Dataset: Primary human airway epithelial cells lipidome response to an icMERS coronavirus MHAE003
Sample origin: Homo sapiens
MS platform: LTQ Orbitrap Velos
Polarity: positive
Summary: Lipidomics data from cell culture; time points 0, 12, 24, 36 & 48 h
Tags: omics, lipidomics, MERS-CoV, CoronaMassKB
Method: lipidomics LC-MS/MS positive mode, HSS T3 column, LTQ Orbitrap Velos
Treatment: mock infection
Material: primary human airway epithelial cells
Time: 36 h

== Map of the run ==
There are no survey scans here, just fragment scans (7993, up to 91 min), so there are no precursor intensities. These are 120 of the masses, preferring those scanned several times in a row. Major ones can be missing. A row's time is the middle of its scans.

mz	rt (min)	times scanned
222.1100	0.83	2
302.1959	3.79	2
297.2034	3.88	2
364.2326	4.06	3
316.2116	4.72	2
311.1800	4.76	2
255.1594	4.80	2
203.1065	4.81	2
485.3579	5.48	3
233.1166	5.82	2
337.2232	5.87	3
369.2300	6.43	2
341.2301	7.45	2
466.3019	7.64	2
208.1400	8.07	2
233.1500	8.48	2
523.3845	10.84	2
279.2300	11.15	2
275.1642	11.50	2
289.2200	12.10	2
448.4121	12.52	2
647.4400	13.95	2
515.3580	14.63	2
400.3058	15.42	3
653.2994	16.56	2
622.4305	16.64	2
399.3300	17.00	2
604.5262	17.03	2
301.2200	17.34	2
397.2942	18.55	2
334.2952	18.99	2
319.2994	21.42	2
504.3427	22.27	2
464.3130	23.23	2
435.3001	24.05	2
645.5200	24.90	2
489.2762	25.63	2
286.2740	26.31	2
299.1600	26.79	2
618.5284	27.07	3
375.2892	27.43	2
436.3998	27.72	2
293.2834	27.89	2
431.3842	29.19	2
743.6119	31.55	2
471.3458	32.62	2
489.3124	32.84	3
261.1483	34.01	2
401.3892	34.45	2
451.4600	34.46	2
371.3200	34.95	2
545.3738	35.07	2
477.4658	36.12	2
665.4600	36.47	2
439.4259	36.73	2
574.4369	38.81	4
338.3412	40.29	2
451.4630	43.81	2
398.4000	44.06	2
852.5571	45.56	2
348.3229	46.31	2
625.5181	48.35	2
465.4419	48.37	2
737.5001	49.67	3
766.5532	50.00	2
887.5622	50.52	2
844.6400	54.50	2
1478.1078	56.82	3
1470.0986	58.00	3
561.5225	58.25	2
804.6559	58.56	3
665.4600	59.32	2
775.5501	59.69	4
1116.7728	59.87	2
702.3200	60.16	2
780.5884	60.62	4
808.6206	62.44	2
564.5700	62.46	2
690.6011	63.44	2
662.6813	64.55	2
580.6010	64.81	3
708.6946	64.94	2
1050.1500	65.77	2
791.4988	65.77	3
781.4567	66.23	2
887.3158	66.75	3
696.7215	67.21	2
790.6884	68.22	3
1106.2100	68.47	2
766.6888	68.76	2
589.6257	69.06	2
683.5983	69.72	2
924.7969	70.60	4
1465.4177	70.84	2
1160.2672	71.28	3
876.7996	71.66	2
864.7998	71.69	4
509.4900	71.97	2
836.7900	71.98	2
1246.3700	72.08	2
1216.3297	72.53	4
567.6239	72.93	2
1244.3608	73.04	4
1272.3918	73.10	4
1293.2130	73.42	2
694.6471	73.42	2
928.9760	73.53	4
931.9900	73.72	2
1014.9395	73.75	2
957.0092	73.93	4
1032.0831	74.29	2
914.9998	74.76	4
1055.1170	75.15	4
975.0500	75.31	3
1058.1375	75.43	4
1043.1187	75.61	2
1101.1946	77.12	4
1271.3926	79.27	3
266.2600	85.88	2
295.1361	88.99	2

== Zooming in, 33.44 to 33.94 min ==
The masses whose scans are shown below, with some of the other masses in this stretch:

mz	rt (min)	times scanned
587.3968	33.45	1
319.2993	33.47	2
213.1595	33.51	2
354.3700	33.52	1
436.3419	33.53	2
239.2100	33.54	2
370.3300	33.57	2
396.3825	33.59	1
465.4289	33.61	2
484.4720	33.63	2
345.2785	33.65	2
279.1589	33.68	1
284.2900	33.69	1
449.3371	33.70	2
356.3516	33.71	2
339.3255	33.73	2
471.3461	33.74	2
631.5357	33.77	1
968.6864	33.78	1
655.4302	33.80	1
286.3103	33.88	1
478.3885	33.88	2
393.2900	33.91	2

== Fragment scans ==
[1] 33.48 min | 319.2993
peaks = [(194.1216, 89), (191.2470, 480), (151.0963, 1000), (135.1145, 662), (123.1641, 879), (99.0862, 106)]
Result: Ion formula C22H39O+; adduct and structure open. A better scan would help confirm this. Some main peaks are unassigned, so the spectrum may be mixed.

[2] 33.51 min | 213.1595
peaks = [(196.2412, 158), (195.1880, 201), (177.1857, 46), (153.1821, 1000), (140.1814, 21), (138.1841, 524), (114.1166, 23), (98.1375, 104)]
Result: Ion formula C11H21N2O2+; adduct and structure open. A better scan would help confirm this. Some main peaks are unassigned, so the spectrum may be mixed.

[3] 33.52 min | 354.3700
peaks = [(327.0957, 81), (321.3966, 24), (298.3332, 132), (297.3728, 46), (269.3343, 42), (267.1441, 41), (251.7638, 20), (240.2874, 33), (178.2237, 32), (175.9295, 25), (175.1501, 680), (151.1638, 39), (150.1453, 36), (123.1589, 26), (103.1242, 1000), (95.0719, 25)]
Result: Best ion formula, uncertain: C23H48NO+. A better scan would help confirm this. Some main peaks are unassigned, so the spectrum may be mixed.

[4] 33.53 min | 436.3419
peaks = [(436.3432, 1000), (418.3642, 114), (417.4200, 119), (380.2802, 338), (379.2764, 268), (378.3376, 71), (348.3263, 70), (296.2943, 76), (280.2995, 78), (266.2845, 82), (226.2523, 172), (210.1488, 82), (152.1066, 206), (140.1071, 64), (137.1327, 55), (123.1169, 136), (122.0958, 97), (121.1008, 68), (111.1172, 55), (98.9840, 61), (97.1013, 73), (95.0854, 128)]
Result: Best ion formula, uncertain: C26H46NO4+.
Assigned peaks: 95.0854 = C7H11+; 97.1013 = C7H13+; 111.1172 = C8H15+; 121.1008 = C9H13+; 122.0958 = C8H12N+; 123.1169 = C9H15+; 137.1327 = C10H17+; 140.1071 = C8H14NO+; 152.1066 = C9H14NO+; 210.1488 = C12H20NO2+; 226.2523 = C15H32N+; 266.2845 = C18H36N+; 280.2995 = C19H38N+; 296.2943 = C19H38NO+; 348.3263 = C23H42NO+ (loss of C3H4O3); 378.3376 = C24H44NO2+ (loss of C2H2O2); 380.2802 = C22H38NO4+ (loss of C4H8); 436.3432 = C26H46NO4+ precursor

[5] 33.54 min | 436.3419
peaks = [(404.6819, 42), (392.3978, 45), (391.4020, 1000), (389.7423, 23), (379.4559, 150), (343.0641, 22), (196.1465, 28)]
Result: Best ion formula, uncertain: C26H46NO4+. A better scan would help confirm this. Some main peaks are unassigned, so the spectrum may be mixed.

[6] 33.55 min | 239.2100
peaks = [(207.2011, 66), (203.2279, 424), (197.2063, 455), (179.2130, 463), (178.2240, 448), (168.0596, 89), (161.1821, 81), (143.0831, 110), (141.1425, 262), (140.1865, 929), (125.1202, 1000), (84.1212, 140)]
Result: Ion formula C14H27N2O+; adduct and structure open. A better scan would help confirm this. Some main peaks are unassigned, so the spectrum may be mixed.

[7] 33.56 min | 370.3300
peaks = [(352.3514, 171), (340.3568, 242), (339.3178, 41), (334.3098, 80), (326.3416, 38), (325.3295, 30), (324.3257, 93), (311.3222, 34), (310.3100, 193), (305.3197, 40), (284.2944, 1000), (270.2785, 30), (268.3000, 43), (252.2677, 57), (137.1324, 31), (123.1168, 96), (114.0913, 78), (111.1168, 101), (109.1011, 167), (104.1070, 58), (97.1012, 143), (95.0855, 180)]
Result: C22H44NO3+; most likely C22H43NO3 as [M+H]+. No structure assigned.
Assigned peaks: 95.0855 = C7H11+; 97.1012 = C7H13+; 104.1070 = C5H14NO+; 109.1011 = C8H13+; 111.1168 = C8H15+; 114.0913 = C6H12NO+; 123.1168 = C9H15+; 252.2677 = C17H34N+; 268.3000 = C18H38N+; 284.2944 = C18H38NO+ (loss of C4H6O2); 310.3100 = C20H40NO+ (loss of C2H4O2); 324.3257 = C21H42NO+ (loss of CH2O2); 334.3098 = C22H40NO+ (loss of 2 H2O)

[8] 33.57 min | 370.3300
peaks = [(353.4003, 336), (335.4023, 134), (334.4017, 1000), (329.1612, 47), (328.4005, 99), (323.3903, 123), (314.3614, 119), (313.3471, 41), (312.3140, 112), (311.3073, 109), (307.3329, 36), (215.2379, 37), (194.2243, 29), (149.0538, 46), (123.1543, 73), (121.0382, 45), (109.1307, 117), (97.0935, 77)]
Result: Best ion formula, uncertain: C22H44NO3+. A better scan would help confirm this. Some main peaks are unassigned, so the spectrum may be mixed.

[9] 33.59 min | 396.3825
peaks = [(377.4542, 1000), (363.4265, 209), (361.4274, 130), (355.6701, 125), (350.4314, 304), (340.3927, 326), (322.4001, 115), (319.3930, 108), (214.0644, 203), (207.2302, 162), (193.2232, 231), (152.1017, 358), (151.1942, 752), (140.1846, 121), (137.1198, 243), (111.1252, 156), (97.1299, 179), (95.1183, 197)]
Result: Ion formula C25H50NO2+; adduct and structure open. A better scan would help confirm this. Some main peaks are unassigned, so the spectrum may be mixed.

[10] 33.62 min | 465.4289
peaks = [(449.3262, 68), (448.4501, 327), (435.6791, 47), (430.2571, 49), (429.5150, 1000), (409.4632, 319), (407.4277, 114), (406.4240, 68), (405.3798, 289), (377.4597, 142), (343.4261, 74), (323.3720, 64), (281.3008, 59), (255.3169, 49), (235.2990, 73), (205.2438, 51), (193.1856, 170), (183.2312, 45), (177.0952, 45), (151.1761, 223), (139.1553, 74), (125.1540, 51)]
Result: Ion formula C30H57O3+; adduct and structure open. A better scan would help confirm this. Some main peaks are unassigned, so the spectrum may be mixed.

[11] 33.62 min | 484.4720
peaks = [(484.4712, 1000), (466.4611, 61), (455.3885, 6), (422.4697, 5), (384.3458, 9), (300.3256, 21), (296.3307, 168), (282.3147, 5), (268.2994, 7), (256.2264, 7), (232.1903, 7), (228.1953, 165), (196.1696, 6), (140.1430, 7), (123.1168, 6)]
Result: C30H62NO3+; most likely C30H61NO3 as [M+H]+. No structure assigned. Likely class: Fatty Acyls.
Chance of each structure for C30H61NO3 [M+H]+: 0.10 CCCCCCCCCCCCCCCCCC[N+](C)([O-])CCCCCCCCCCC(=O)O (in silico); 0.04 9-carboxynonyl-(2-hydroxyoctadecyl)-dimethylazanium, CCCCCCCCCCCCCCCCC(O)C[N+](C)(C)CCCCCCCCCC(=O)[O-]; 0.86 none of these
Assigned peaks: 228.1953 = C13H26NO2+; 232.1903 = C12H26NO3+; 296.3307 = C20H42N+; 300.3256 = C19H42NO+; 384.3458 = C23H46NO3+; 466.4611 = C30H60NO2+ (loss of H2O); 484.4712 = C30H62NO3+ precursor

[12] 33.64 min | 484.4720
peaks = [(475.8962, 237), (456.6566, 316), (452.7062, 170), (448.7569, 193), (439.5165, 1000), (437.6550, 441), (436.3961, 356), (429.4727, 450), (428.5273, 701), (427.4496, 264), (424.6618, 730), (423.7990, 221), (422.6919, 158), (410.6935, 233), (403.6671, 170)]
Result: Best ion formula, uncertain: C30H62NO3+. A better scan would help confirm this.

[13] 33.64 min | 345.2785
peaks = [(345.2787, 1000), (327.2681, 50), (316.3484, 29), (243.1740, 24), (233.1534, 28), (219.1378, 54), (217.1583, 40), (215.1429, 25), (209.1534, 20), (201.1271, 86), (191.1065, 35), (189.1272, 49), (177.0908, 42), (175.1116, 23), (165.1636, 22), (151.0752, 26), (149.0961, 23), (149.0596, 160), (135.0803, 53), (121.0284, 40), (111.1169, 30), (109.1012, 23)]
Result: Ion formula C23H37O2+; adduct and structure open.
Assigned peaks: 109.1012 = C8H13+; 111.1169 = C8H15+; 121.0284 = C7H5O2+; 135.0803 = C9H11O+; 149.0596 = C9H9O2+; 149.0961 = C10H13O+; 151.0752 = C9H11O2+; 165.1636 = C12H21+; 175.1116 = C12H15O+; 177.0908 = C11H13O2+; 189.1272 = C13H17O+; 191.1065 = C12H15O2+; 201.1271 = C14H17O+; 209.1534 = C13H21O2+; 215.1429 = C15H19O+; 217.1583 = C15H21O+; 219.1378 = C14H19O2+; 233.1534 = C15H21O2+; 243.1740 = C17H23O+; 327.2681 = C23H35O+ (loss of H2O); 345.2787 = C23H37O2+ precursor

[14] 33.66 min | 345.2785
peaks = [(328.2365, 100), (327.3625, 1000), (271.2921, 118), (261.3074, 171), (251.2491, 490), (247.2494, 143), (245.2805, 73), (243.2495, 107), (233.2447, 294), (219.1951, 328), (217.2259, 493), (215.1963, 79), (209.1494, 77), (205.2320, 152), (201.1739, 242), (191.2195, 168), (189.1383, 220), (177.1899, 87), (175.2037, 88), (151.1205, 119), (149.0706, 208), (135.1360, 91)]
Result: Ion formula C23H37O2+; adduct and structure open. A better scan would help confirm this. Some main peaks are unassigned, so the spectrum may be mixed.

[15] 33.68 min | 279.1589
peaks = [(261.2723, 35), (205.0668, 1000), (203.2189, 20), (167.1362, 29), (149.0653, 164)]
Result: Best ion formula, uncertain: C16H23O4+. A better scan would help confirm this. Some main peaks are unassigned, so the spectrum may be mixed.

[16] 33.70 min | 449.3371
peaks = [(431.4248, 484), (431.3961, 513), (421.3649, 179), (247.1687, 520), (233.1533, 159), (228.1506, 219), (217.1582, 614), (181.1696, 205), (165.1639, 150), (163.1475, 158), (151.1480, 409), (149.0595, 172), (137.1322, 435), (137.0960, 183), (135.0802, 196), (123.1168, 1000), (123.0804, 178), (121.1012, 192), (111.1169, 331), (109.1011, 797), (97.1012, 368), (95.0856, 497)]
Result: Low-mass fragments fit 165.1639 C12H21+, 151.1480 C11H19+, 137.1322 C10H17+, 123.1168 C9H15+, 121.1012 C9H13+, 111.1169 C8H15+, 109.1011 C8H13+, 97.1012 C7H13+, 95.0856 C7H11+. Ranked ion formulas (unconfirmed): C26H45N2O4+, score 0.15. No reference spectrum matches.

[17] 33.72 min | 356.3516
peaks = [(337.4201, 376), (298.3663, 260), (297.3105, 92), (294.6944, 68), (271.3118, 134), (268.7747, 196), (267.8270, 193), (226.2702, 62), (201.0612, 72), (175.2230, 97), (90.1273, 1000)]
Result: Best ion formula, uncertain: C22H46NO2+. Some main peaks are unassigned, so the spectrum may be mixed.

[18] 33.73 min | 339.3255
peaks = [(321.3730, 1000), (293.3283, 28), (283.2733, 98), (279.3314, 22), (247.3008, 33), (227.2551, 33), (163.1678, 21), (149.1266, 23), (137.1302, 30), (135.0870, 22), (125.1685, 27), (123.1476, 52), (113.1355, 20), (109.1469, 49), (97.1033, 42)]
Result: Ion formula C22H43O2+; adduct and structure open. A better scan would help confirm this. Some main peaks are unassigned, so the spectrum may be mixed.

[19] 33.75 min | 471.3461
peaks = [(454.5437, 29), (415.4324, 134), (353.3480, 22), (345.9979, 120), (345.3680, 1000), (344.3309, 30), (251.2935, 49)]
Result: Best ion formula, uncertain: C30H47O4+. A better scan would help confirm this. Some main peaks are unassigned, so the spectrum may be mixed.

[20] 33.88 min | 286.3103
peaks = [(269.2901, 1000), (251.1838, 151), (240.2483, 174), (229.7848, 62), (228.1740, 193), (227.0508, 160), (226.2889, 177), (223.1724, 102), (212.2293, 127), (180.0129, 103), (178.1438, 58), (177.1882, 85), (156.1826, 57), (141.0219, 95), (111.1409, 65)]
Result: Best ion formula, uncertain: C18H40NO+. A better scan would help confirm this.

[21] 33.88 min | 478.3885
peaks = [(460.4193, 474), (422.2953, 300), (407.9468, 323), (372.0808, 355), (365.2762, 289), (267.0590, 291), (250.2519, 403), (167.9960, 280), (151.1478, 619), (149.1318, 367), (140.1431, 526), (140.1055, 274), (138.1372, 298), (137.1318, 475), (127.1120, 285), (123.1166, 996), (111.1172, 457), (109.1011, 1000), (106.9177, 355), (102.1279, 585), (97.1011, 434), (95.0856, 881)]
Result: Best ion formula, uncertain: C29H52NO4+.
Assigned peaks: 95.0856 = C7H11+; 97.1011 = C7H13+; 102.1279 = C6H16N+; 109.1011 = C8H13+; 111.1172 = C8H15+; 123.1166 = C9H15+; 127.1120 = C8H15O+; 137.1318 = C10H17+; 140.1431 = C9H18N+; 149.1318 = C11H17+; 151.1478 = C11H19+; 250.2519 = C17H32N+

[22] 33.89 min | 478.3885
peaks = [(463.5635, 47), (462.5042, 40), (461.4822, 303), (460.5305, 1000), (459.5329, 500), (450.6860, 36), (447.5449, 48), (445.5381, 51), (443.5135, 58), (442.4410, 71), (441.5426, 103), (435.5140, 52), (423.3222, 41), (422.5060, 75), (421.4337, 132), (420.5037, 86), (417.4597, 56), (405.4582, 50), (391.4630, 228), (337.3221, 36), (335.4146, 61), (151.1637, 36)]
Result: Best ion formula, uncertain: C29H52NO4+. A better scan would help confirm this.

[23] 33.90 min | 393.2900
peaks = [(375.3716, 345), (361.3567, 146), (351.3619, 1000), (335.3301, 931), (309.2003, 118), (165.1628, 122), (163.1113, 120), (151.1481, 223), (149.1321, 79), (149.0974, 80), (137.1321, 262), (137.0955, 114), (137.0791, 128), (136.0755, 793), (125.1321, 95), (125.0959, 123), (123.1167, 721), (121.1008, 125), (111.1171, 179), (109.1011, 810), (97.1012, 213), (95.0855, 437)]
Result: Low-mass fragments fit 151.1481 C11H19+, 149.1321 C11H17+, 137.1321 C10H17+, 125.1321 C9H17+, 123.1167 C9H15+, 121.1008 C9H13+, 111.1171 C8H15+, 109.1011 C8H13+, 97.1012 C7H13+, 95.0855 C7H11+. No confident formula. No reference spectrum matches.

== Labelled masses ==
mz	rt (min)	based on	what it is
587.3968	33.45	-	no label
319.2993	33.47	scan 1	probably C22H39O+ (the spectrum may be mixed)
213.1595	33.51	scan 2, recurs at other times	probably C11H21N2O2+ (the spectrum may be mixed) (perhaps background, or a peak's tail)
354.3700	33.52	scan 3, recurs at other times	tentatively C23H48NO+ (the spectrum may be mixed) (perhaps background, or a peak's tail)
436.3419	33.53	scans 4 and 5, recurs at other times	tentatively C26H46NO4+ (perhaps background, or a peak's tail)
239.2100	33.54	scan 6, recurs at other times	probably C14H27N2O+ (the spectrum may be mixed) (perhaps background, or a peak's tail)
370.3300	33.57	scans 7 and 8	probably C22H43NO3 [M+H]+
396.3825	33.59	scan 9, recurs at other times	probably C25H50NO2+ (the spectrum may be mixed) (perhaps background, or a peak's tail)
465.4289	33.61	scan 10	probably C30H57O3+ (the spectrum may be mixed)
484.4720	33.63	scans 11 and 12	probably C30H61NO3 [M+H]+
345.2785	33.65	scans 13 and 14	C23H37O2+
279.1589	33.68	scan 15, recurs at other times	tentatively C16H23O4+ (the spectrum may be mixed) (perhaps background, or a peak's tail)
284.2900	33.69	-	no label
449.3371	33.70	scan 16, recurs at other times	no label (perhaps background, or a peak's tail)
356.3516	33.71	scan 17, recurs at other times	tentatively C22H46NO2+ (the spectrum may be mixed) (perhaps background, or a peak's tail)
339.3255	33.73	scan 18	probably C22H43O2+ (the spectrum may be mixed)
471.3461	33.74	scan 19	tentatively C30H47O4+ (the spectrum may be mixed)
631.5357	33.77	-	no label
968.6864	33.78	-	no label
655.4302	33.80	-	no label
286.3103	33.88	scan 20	tentatively C18H40NO+
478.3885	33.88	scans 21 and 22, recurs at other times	tentatively C29H52NO4+ (perhaps background, or a peak's tail)
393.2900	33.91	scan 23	no label